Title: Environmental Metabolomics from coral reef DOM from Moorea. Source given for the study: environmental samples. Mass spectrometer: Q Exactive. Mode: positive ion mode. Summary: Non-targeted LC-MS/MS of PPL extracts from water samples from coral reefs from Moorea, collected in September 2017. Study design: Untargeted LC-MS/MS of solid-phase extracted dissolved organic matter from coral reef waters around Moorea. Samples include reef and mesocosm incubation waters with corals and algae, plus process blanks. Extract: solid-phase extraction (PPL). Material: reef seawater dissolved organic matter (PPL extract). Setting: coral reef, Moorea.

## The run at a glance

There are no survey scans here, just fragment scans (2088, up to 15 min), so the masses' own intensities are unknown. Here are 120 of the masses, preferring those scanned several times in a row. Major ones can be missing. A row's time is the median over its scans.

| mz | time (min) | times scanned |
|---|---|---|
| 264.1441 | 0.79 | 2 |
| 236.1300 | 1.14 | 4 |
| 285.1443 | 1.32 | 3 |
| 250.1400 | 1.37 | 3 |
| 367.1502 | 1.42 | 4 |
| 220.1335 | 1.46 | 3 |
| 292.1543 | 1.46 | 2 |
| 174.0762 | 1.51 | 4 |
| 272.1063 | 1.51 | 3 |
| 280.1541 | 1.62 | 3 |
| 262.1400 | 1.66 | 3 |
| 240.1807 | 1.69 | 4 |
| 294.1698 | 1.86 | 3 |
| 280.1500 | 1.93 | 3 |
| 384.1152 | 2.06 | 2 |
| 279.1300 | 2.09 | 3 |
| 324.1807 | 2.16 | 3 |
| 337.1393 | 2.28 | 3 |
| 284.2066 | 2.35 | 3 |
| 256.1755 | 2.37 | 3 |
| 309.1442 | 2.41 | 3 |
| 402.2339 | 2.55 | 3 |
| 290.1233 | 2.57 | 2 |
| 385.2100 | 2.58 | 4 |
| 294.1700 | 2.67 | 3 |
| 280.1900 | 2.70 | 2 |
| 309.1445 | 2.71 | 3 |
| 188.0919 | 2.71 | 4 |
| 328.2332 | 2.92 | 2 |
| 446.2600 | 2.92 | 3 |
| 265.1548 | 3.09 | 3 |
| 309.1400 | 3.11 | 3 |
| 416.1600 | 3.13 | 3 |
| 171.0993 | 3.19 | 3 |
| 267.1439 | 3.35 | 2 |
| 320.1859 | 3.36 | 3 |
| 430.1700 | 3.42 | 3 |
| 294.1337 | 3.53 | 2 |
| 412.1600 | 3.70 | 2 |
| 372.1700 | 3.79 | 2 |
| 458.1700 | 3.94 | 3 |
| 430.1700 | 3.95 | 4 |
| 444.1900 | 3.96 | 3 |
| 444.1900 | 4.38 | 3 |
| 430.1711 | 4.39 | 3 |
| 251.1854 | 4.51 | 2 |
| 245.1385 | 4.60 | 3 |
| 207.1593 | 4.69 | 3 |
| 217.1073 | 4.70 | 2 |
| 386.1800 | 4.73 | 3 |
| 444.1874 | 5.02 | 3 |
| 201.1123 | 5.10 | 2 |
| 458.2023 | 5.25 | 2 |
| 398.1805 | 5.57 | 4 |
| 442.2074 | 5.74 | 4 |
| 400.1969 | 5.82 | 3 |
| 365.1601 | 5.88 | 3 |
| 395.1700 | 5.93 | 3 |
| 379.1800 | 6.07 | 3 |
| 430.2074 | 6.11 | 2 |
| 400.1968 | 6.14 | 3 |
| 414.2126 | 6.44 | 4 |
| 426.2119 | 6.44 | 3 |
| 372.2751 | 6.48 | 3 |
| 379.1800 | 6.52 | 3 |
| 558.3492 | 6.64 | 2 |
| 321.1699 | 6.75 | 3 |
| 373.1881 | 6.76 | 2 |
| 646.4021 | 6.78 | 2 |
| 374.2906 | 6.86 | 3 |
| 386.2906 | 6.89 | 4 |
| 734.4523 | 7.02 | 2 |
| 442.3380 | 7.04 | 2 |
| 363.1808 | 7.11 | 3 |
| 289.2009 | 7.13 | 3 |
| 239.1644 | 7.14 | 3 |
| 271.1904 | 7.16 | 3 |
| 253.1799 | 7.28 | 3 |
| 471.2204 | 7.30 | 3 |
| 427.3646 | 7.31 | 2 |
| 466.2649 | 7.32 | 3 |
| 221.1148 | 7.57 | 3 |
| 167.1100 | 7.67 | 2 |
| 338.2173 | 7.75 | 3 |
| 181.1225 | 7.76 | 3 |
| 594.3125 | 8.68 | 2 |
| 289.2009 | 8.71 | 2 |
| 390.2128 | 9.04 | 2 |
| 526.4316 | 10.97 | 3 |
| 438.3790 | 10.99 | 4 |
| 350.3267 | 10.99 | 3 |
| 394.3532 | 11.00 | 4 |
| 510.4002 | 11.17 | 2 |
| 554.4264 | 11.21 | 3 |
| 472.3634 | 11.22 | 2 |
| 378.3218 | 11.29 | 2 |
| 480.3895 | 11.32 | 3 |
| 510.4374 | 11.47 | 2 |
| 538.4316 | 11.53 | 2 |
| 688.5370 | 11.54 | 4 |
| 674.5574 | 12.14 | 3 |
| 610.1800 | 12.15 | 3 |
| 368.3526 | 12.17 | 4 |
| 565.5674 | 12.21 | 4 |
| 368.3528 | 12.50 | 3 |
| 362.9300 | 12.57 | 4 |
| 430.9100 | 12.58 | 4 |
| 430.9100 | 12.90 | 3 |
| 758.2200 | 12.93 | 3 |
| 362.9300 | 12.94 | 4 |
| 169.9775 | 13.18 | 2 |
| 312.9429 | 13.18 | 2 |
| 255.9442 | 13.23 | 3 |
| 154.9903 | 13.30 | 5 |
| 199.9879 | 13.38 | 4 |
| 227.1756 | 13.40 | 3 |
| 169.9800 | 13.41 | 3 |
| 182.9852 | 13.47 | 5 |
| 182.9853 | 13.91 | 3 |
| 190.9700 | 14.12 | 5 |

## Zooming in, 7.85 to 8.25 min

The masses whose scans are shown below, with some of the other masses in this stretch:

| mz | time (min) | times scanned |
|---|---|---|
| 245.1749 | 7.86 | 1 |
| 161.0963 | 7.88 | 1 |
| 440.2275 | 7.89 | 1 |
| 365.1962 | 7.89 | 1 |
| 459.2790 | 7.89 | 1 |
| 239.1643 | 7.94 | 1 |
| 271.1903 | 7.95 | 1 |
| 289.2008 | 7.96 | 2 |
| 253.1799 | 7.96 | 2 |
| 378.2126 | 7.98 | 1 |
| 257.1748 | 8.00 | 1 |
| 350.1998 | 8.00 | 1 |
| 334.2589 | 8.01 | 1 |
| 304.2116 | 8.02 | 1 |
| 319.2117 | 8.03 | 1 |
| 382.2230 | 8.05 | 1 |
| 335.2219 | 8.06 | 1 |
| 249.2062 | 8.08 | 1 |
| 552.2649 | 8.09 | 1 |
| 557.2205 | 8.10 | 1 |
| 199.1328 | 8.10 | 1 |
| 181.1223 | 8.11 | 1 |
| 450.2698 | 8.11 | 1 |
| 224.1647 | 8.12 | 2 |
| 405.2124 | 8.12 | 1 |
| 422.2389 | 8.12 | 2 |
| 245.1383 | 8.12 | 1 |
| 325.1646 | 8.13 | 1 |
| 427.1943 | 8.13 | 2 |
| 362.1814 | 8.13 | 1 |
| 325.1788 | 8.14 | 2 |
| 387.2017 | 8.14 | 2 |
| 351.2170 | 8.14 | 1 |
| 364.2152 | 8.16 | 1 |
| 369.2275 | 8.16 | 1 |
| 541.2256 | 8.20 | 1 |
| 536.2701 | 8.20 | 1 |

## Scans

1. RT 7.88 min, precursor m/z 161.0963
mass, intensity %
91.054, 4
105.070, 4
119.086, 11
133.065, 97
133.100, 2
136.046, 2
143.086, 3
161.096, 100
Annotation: Ion formula C11H13O+; adduct and structure open. Estimated probability 1.00.
Peak assignments: 161.096: C11H13O+ (precursor); 133.065: C9H9O+ (loss of C2H4); 119.086: C9H11+ (loss of C2H2O)

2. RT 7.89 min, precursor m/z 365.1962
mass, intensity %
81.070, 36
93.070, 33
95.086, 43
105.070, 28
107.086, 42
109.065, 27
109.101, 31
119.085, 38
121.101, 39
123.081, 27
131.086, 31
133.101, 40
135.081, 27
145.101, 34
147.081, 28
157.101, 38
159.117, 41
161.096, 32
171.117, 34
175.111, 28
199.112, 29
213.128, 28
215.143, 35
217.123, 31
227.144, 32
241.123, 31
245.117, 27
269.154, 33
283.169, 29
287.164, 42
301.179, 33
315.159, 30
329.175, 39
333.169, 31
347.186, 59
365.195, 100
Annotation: C20H29O6+; most likely C20H28O6 as [M+H]+. No structure assigned. Estimated probability 0.93.
Peak assignments: 365.195: C20H29O6+ (precursor); 347.186: C20H27O5+ (loss of H2O); 333.169: C19H25O5+ (loss of CH4O); 329.175: C20H25O4+ (loss of 2 H2O); 315.159: C19H23O4+; 301.179: C19H25O3+ (loss of CH2O2 + H2O); 287.164: C18H23O3+ (loss of C2H6O3); 283.169: C19H23O2+; 269.154: C18H21O2+; 245.117: C15H17O3+; 227.144: C16H19O+; 217.123: C14H17O2+; 215.143: C15H19O+; 213.128: C15H17O+; 199.112: C14H15O+; 175.111: C12H15O+; 171.117: C13H15+; 161.096: C11H13O+; 159.117: C12H15+; 157.101: C12H13+; 147.081: C10H11O+; 145.101: C11H13+; 135.081: C9H11O+; 133.101: C10H13+; 131.086: C10H11+; 123.081: C8H11O+; 121.101: C9H13+; 119.085: C9H11+; 109.101: C8H13+; 109.065: C7H9O+; 107.086: C8H11+; 105.070: C8H9+; 95.086: C7H11+; 93.070: C7H9+; 81.070: C6H9+

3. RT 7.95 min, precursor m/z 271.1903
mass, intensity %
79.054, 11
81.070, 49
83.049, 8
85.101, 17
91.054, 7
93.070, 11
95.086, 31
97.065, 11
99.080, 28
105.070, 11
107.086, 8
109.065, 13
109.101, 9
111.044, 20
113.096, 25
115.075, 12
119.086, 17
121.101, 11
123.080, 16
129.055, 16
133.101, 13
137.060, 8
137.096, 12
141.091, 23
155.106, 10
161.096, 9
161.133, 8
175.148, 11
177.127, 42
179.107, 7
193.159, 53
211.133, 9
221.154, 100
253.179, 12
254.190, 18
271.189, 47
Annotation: C15H27O4+; most likely C15H26O4 as [M+H]+. No structure assigned. Estimated probability 0.85.
Peak assignments: 271.189: C15H27O4+ (precursor); 253.179: C15H25O3+ (loss of H2O); 221.154: C14H21O2+; 211.133: C12H19O3+ (loss of C3H8O); 193.159: C13H21O+ (loss of C2H6O3); 177.127: C12H17O+; 175.148: C13H19+; 161.133: C12H17+; 155.106: C9H15O2+; 141.091: C8H13O2+; 137.096: C9H13O+; 137.060: C8H9O2+; 133.101: C10H13+; 129.055: C6H9O3+; 123.080: C8H11O+; 121.101: C9H13+; 119.086: C9H11+; 115.075: C6H11O2+; 113.096: C7H13O+; 111.044: C6H7O2+; 109.101: C8H13+; 109.065: C7H9O+; 107.086: C8H11+; 105.070: C8H9+; 99.080: C6H11O+; 97.065: C6H9O+; 95.086: C7H11+; 93.070: C7H9+; 91.054: C7H7+; 85.101: C6H13+; 83.049: C5H7O+; 81.070: C6H9+; 79.054: C6H7+

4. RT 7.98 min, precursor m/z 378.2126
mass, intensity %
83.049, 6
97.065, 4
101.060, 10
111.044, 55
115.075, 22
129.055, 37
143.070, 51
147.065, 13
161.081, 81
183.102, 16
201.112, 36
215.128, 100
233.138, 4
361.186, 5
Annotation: C17H32NO8+; most likely C17H28O8 as [M+NH4]+. No structure assigned. Estimated probability 1.00. Likely class: Carboxylic acids and derivatives.
Peak assignments: 361.186: C17H29O8+ (loss of NH3); 233.138: C11H21O5+; 215.128: C11H19O4+; 201.112: C10H17O4+; 183.102: C10H15O3+; 161.081: C7H13O4+; 147.065: C6H11O4+; 143.070: C7H11O3+; 129.055: C6H9O3+; 115.075: C6H11O2+; 111.044: C6H7O2+; 101.060: C5H9O2+; 97.065: C6H9O+; 83.049: C5H7O+
Chance of each structure for C17H28O8 [M+NH4]+: 0.07 COC(=O)CCCCC(=O)OCCCCOC(=O)CCCCC(=O)O (in silico); 0.04 O=C(O)CCCCCC(=O)OCCCCOC(=O)CCCCC(=O)O (in silico); 0.89 other

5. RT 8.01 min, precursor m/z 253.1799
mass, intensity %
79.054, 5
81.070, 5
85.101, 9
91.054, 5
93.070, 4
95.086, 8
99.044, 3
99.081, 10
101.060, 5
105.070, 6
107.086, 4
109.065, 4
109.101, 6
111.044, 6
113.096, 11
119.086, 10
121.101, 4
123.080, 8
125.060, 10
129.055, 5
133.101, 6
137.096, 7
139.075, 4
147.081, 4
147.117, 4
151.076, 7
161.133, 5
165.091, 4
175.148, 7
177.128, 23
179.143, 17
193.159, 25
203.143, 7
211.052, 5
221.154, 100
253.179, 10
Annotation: Comes out with scan 3, and together they fit one molecule, C15H26O4, as [M+H]+ there and [M+H-H2O]+ here. So this ion is probably C15H25O3+.
Peak assignments: 253.179: C15H25O3+ (precursor); 221.154: C14H21O2+ (loss of CH4O); 203.143: C14H19O+; 193.159: C13H21O+ (loss of C2H4O2); 179.143: C12H19O+ (loss of C3H6O2); 177.128: C12H17O+ (loss of C3H8O2); 175.148: C13H19+ (loss of C2H6O3); 161.133: C12H17+ (loss of C3H8O3); 151.076: C9H11O2+; 139.075: C8H11O2+; 137.096: C9H13O+; 133.101: C10H13+; 129.055: C6H9O3+; 125.060: C7H9O2+; 123.080: C8H11O+; 119.086: C9H11+; 113.096: C7H13O+; 111.044: C6H7O2+; 109.101: C8H13+; 105.070: C8H9+; 101.060: C5H9O2+; 99.081: C6H11O+; 95.086: C7H11+; 93.070: C7H9+; 91.054: C7H7+; 85.101: C6H13+; 81.070: C6H9+; 79.054: C6H7+

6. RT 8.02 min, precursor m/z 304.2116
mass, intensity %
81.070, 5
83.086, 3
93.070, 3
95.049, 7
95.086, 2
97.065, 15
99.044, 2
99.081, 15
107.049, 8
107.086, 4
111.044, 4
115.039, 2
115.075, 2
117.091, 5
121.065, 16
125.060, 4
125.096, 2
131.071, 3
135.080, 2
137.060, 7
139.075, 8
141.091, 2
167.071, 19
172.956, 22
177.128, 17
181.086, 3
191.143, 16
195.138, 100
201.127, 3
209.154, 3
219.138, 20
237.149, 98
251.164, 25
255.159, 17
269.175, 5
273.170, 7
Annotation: C15H30NO5+; most likely C15H26O5 as [M+NH4]+. No structure assigned. Estimated probability 0.91.
Peak assignments: 273.170: C14H25O5+ (loss of CH5N); 269.175: C15H25O4+ (loss of H2O + NH3); 255.159: C14H23O4+; 251.164: C15H23O3+ (loss of 2 H2O + NH3); 237.149: C14H21O3+; 219.138: C14H19O2+; 195.138: C12H19O2+; 191.143: C13H19O+; 177.128: C12H17O+; 167.071: C9H11O3+; 139.075: C8H11O2+; 137.060: C8H9O2+; 121.065: C8H9O+; 117.091: C6H13O2+; 107.049: C7H7O+; 99.081: C6H11O+; 97.065: C6H9O+; 95.049: C6H7O+; 81.070: C6H9+

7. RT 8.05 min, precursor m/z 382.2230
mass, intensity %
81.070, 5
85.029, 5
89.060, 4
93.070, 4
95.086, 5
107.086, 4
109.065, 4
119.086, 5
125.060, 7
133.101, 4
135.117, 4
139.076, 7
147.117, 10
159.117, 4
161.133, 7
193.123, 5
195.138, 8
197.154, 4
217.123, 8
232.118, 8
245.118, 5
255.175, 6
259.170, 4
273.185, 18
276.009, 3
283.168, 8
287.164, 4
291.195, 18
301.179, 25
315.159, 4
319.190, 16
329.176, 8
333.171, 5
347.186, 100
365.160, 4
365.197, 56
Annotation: C20H32NO6+; most likely C20H28O6 as [M+NH4]+. No structure assigned. Estimated probability 0.98.
Peak assignments: 365.197: C20H29O6+ (loss of NH3); 347.186: C20H27O5+ (loss of H2O + NH3); 333.171: C19H25O5+; 329.176: C20H25O4+ (loss of 2 H2O + NH3); 319.190: C19H27O4+ (loss of CH5NO2); 301.179: C19H25O3+; 291.195: C18H27O3+ (loss of C2H5NO3); 287.164: C18H23O3+; 273.185: C18H25O2+; 255.175: C18H23O+; 232.118: C10H18NO5+; 217.123: C14H17O2+; 195.138: C12H19O2+; 193.123: C12H17O2+; 161.133: C12H17+; 147.117: C11H15+; 139.076: C8H11O2+; 135.117: C10H15+; 133.101: C10H13+; 125.060: C7H9O2+; 119.086: C9H11+; 95.086: C7H11+; 93.070: C7H9+; 89.060: C4H9O2+; 85.029: C4H5O2+; 81.070: C6H9+

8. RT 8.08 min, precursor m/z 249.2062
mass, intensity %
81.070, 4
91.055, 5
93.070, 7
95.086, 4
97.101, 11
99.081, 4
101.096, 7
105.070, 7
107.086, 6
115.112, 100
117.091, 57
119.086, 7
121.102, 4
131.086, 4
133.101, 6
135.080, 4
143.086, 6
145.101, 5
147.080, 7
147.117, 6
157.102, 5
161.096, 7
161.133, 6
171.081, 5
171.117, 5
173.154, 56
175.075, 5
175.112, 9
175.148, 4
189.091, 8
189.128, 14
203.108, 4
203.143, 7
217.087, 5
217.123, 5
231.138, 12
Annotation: C13H29O4+; most likely C13H28O4 as [M+H]+. No structure assigned. Estimated probability 0.99. Likely class: Organooxygen compounds.
Peak assignments: 173.154: C10H21O2+ (loss of C3H8O2); 161.133: C12H17+; 147.117: C11H15+; 133.101: C10H13+; 121.102: C9H13+; 119.086: C9H11+; 117.091: C6H13O2+; 115.112: C7H15O+; 107.086: C8H11+; 105.070: C8H9+; 101.096: C6H13O+; 99.081: C6H11O+; 97.101: C7H13+; 95.086: C7H11+; 93.070: C7H9+; 91.055: C7H7+; 81.070: C6H9+

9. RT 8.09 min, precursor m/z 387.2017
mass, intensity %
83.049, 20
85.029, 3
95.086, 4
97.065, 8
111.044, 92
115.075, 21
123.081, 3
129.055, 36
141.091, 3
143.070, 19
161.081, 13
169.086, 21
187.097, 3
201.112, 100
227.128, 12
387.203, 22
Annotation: Tentative composition C19H31O8+. Estimated probability 0.85.
Peak assignments: 387.203: C19H31O8+ (precursor); 227.128: C12H19O4+; 201.112: C10H17O4+; 169.086: C9H13O3+; 161.081: C7H13O4+; 143.070: C7H11O3+; 129.055: C6H9O3+; 115.075: C6H11O2+; 111.044: C6H7O2+; 97.065: C6H9O+; 83.049: C5H7O+

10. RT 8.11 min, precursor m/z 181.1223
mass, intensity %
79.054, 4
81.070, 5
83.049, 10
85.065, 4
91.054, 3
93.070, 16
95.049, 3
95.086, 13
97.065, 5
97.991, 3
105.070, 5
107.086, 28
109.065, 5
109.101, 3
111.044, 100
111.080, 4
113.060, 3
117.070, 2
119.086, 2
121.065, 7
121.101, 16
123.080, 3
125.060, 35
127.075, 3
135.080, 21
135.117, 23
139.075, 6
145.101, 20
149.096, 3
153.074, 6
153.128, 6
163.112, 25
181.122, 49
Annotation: Ion formula C11H17O2+; adduct and structure open. Estimated probability 1.00.
Peak assignments: 181.122: C11H17O2+ (precursor); 163.112: C11H15O+ (loss of H2O); 153.128: C10H17O+ (loss of CO); 145.101: C11H13+ (loss of 2 H2O); 139.075: C8H11O2+ (loss of C3H6); 135.117: C10H15+ (loss of CH2O2); 135.080: C9H11O+ (loss of C2H6O); 125.060: C7H9O2+ (loss of C4H8); 121.101: C9H13+ (loss of C2H4O2); 121.065: C8H9O+ (loss of C3H8O); 111.080: C7H11O+ (loss of C4H6O); 111.044: C6H7O2+ (loss of C5H10); 109.065: C7H9O+ (loss of C4H8O); 107.086: C8H11+ (loss of C3H6O2); 105.070: C8H9+ (loss of C3H8O2); 97.065: C6H9O+ (loss of C5H8O); 95.086: C7H11+ (loss of C4H6O2); 93.070: C7H9+ (loss of C4H8O2); 85.065: C5H9O+ (loss of C6H8O); 83.049: C5H7O+ (loss of C6H10O); 81.070: C6H9+; 79.054: C6H7+

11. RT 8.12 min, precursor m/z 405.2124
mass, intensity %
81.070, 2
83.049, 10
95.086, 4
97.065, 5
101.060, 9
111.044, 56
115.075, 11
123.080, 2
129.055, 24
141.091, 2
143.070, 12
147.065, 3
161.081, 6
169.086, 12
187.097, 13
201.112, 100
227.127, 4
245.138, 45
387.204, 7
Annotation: C19H33O9+; most likely C19H32O9 as [M+H]+. No structure assigned. Estimated probability 0.98.
Peak assignments: 245.138: C12H21O5+; 201.112: C10H17O4+; 187.097: C9H15O4+; 169.086: C9H13O3+; 161.081: C7H13O4+; 143.070: C7H11O3+; 129.055: C6H9O3+; 115.075: C6H11O2+; 111.044: C6H7O2+; 101.060: C5H9O2+; 97.065: C6H9O+; 83.049: C5H7O+

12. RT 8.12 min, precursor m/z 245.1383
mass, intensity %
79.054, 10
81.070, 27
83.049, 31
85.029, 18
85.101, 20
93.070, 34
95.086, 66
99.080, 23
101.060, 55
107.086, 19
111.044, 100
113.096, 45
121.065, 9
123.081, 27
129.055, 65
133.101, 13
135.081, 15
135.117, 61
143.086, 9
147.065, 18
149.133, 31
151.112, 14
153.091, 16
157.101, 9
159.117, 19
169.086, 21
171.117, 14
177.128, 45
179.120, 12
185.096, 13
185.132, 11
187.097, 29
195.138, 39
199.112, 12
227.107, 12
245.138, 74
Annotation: Tentative composition C12H21O5+. Estimated probability 0.82.
Peak assignments: 245.138: C12H21O5+ (precursor); 187.097: C9H15O4+ (loss of C3H6O); 169.086: C9H13O3+ (loss of C3H8O2); 153.091: C9H13O2+ (loss of C3H8O3); 151.112: C10H15O+ (loss of C2H6O4); 149.133: C11H17+ (loss of CH4O5); 147.065: C6H11O4+ (loss of C6H10O); 143.086: C11H11+; 135.117: C10H15+; 135.081: C9H11O+; 133.101: C10H13+; 129.055: C6H9O3+; 123.081: C8H11O+; 121.065: C8H9O+; 113.096: C7H13O+; 111.044: C6H7O2+; 107.086: C8H11+; 101.060: C5H9O2+; 99.080: C6H11O+; 95.086: C7H11+; 93.070: C7H9+; 85.101: C6H13+; 85.029: C4H5O2+; 83.049: C5H7O+; 81.070: C6H9+; 79.054: C6H7+

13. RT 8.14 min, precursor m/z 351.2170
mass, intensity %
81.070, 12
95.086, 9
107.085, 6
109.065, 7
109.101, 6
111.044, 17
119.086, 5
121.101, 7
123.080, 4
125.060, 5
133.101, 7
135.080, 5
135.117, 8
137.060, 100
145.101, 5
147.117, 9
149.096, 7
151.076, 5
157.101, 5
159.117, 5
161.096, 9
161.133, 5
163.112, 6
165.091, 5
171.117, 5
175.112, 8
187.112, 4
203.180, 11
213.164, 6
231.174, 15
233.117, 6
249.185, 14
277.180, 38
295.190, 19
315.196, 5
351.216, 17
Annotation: Ion formula C20H31O5+; adduct and structure open. Estimated probability 0.99.
Peak assignments: 351.216: C20H31O5+ (precursor); 315.196: C20H27O3+ (loss of 2 H2O); 295.190: C17H27O4+ (loss of C3H4O); 277.180: C17H25O3+ (loss of C3H6O2); 249.185: C16H25O2+; 233.117: C14H17O3+; 231.174: C16H23O+; 213.164: C16H21+; 203.180: C15H23+; 187.112: C13H15O+; 175.112: C12H15O+; 171.117: C13H15+; 165.091: C10H13O2+; 163.112: C11H15O+; 161.133: C12H17+; 161.096: C11H13O+; 159.117: C12H15+; 157.101: C12H13+; 151.076: C9H11O2+; 149.096: C10H13O+; 147.117: C11H15+; 145.101: C11H13+; 137.060: C8H9O2+; 135.117: C10H15+; 135.080: C9H11O+; 133.101: C10H13+; 125.060: C7H9O2+; 123.080: C8H11O+; 121.101: C9H13+; 119.086: C9H11+; 111.044: C6H7O2+; 109.101: C8H13+; 109.065: C7H9O+; 107.085: C8H11+; 95.086: C7H11+; 81.070: C6H9+

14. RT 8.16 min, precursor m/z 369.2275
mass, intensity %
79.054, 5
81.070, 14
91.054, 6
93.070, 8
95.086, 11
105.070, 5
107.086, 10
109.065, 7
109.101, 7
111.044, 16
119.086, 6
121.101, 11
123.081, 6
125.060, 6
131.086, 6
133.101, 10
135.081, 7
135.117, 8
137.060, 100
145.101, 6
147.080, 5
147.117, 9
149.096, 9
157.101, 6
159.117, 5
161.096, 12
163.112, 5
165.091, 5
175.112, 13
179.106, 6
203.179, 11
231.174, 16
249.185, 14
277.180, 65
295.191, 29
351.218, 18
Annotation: Ion formula C20H33O6+; adduct and structure open. Estimated probability 0.92.
Peak assignments: 351.218: C20H31O5+ (loss of H2O); 295.191: C17H27O4+ (loss of C3H6O2); 277.180: C17H25O3+ (loss of C3H8O3); 249.185: C16H25O2+; 231.174: C16H23O+; 203.179: C15H23+; 179.106: C11H15O2+; 175.112: C12H15O+; 165.091: C10H13O2+; 163.112: C11H15O+; 161.096: C11H13O+; 159.117: C12H15+; 157.101: C12H13+; 149.096: C10H13O+; 147.117: C11H15+; 147.080: C10H11O+; 145.101: C11H13+; 137.060: C8H9O2+; 135.117: C10H15+; 135.081: C9H11O+; 133.101: C10H13+; 131.086: C10H11+; 125.060: C7H9O2+; 123.081: C8H11O+; 121.101: C9H13+; 119.086: C9H11+; 111.044: C6H7O2+; 109.101: C8H13+; 109.065: C7H9O+; 107.086: C8H11+; 105.070: C8H9+; 95.086: C7H11+; 93.070: C7H9+; 91.054: C7H7+; 81.070: C6H9+; 79.054: C6H7+

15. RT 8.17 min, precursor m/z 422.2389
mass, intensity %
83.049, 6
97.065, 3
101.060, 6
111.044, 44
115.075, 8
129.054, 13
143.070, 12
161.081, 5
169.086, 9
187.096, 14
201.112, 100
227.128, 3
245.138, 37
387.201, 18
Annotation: Comes out with scan 11, and the two masses fit one molecule, C19H32O9, as [M+H]+ there and [M+NH4]+ here. That would make the ion C19H36NO9+.
Peak assignments: 387.201: C19H31O8+ (loss of H2O + NH3); 245.138: C12H21O5+; 201.112: C10H17O4+; 187.096: C9H15O4+; 169.086: C9H13O3+; 161.081: C7H13O4+; 143.070: C7H11O3+; 129.054: C6H9O3+; 115.075: C6H11O2+; 111.044: C6H7O2+; 101.060: C5H9O2+; 83.049: C5H7O+

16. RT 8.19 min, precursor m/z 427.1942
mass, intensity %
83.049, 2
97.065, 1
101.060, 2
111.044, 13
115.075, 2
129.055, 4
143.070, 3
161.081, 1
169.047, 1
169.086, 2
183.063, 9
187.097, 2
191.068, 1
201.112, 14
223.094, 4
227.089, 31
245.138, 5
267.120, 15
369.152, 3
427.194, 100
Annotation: Elutes with scan 11, and the two masses fit one molecule, C19H32O9, as [M+H]+ there and [M+Na]+ here. So this ion is probably C19H32NaO9+.
Peak assignments: 427.194: C19H32NaO9+ (precursor); 369.152: C16H26NaO8+ (loss of C3H6O); 267.120: C12H20NaO5+; 245.138: C12H21O5+; 227.089: C9H16NaO5+; 223.094: C10H16NaO4+; 201.112: C10H17O4+; 187.097: C9H15O4+; 183.063: C7H12NaO4+; 169.086: C9H13O3+; 143.070: C7H11O3+; 129.055: C6H9O3+; 115.075: C6H11O2+; 111.044: C6H7O2+; 101.060: C5H9O2+; 83.049: C5H7O+

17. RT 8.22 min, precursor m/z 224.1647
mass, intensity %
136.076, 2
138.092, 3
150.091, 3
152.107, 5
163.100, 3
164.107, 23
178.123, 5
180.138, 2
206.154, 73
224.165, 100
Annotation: C13H22NO2+; most likely C13H21NO2 as [M+H]+. No structure assigned. Estimated probability 0.85.
Peak assignments: 224.165: C13H22NO2+ (precursor); 206.154: C13H20NO+ (loss of H2O); 178.123: C11H16NO+ (loss of C2H6O); 164.107: C10H14NO+ (loss of C3H8O); 152.107: C9H14NO+ (loss of C4H8O); 138.092: C8H12NO+ (loss of C5H10O)

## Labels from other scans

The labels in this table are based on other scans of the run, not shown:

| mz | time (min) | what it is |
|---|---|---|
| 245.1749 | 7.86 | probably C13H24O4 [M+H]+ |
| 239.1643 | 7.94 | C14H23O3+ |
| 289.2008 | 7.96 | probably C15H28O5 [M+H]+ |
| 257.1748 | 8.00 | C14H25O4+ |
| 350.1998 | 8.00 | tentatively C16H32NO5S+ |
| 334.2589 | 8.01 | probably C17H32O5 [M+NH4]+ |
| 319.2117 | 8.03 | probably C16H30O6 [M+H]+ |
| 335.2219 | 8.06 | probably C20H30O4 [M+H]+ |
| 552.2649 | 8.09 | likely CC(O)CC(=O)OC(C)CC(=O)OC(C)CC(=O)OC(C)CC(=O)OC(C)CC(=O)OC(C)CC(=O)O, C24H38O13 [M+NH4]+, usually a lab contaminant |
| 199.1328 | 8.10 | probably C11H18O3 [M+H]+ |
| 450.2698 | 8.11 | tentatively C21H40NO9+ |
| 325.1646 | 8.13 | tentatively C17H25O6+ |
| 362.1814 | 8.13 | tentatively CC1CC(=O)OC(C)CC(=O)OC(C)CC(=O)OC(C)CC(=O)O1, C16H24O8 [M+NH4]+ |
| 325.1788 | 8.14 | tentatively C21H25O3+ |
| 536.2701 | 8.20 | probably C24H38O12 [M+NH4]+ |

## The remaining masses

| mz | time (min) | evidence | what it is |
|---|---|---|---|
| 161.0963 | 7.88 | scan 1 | C11H13O+ |
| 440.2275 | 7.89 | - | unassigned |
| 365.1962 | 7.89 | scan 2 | probably C20H28O6 [M+H]+ |
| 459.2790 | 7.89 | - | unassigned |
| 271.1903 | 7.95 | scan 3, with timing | probably [M+H-H2O]+ of the molecule that gives 289.2008 (C15H28O5) |
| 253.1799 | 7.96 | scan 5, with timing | probably [M+H-2H2O]+ of the molecule that gives 289.2008 (C15H28O5) |
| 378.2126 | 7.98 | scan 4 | probably C17H28O8 [M+NH4]+ |
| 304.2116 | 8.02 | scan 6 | probably C15H26O5 [M+NH4]+ |
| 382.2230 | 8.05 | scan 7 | probably C20H28O6 [M+NH4]+ |
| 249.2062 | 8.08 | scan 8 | probably C13H28O4 [M+H]+ |
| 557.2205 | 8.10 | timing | probably [M+Na]+ of the molecule that gives 552.2649 (C24H38O13), usually a lab contaminant |
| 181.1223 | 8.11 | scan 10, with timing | probably [M+H-H2O]+ of the molecule that gives 199.1328 (C11H18O3) |
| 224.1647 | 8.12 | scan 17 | probably C13H21NO2 [M+H]+ |
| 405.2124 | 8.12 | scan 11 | probably C19H32O9 [M+H]+ |
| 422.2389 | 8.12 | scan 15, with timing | probably [M+NH4]+ of the molecule that gives 405.2124 (C19H32O9) |
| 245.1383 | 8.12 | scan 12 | tentatively C12H21O5+ |
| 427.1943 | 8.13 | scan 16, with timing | probably [M+Na]+ of the molecule that gives 405.2124 (C19H32O9) |
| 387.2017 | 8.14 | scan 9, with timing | probably [M+H-H2O]+ of the molecule that gives 405.2124 (C19H32O9) |
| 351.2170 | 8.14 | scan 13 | C20H31O5+ |
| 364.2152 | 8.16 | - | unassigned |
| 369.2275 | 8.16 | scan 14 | C20H33O6+ |
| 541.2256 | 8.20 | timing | probably [M+Na]+ of the molecule that gives 536.2701 (C24H38O12) |

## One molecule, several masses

- At 7.96 min, 3 masses probably come from one molecule, C15H28O5: 289.2008 [M+H]+, 271.1903 [M+H-H2O]+ and 253.1799 [M+H-2H2O]+.
- At 8.09 min, 2 masses probably come from one molecule, likely CC(O)CC(=O)OC(C)CC(=O)OC(C)CC(=O)OC(C)CC(=O)OC(C)CC(=O)OC(C)CC(=O)O (C24H38O13), usually a lab contaminant: 552.2649 [M+NH4]+ and 557.2205 [M+Na]+.
- At 8.10 min, 2 masses probably come from one molecule, C11H18O3: 199.1328 [M+H]+ and 181.1223 [M+H-H2O]+.
- At 8.12 min, 4 masses probably come from one molecule, C19H32O9: 405.2124 [M+H]+, 427.1943 [M+Na]+, 422.2389 [M+NH4]+ and 387.2017 [M+H-H2O]+.
- At 8.20 min, 2 masses probably come from one molecule, C24H38O12: 536.2701 [M+NH4]+ and 541.2256 [M+Na]+.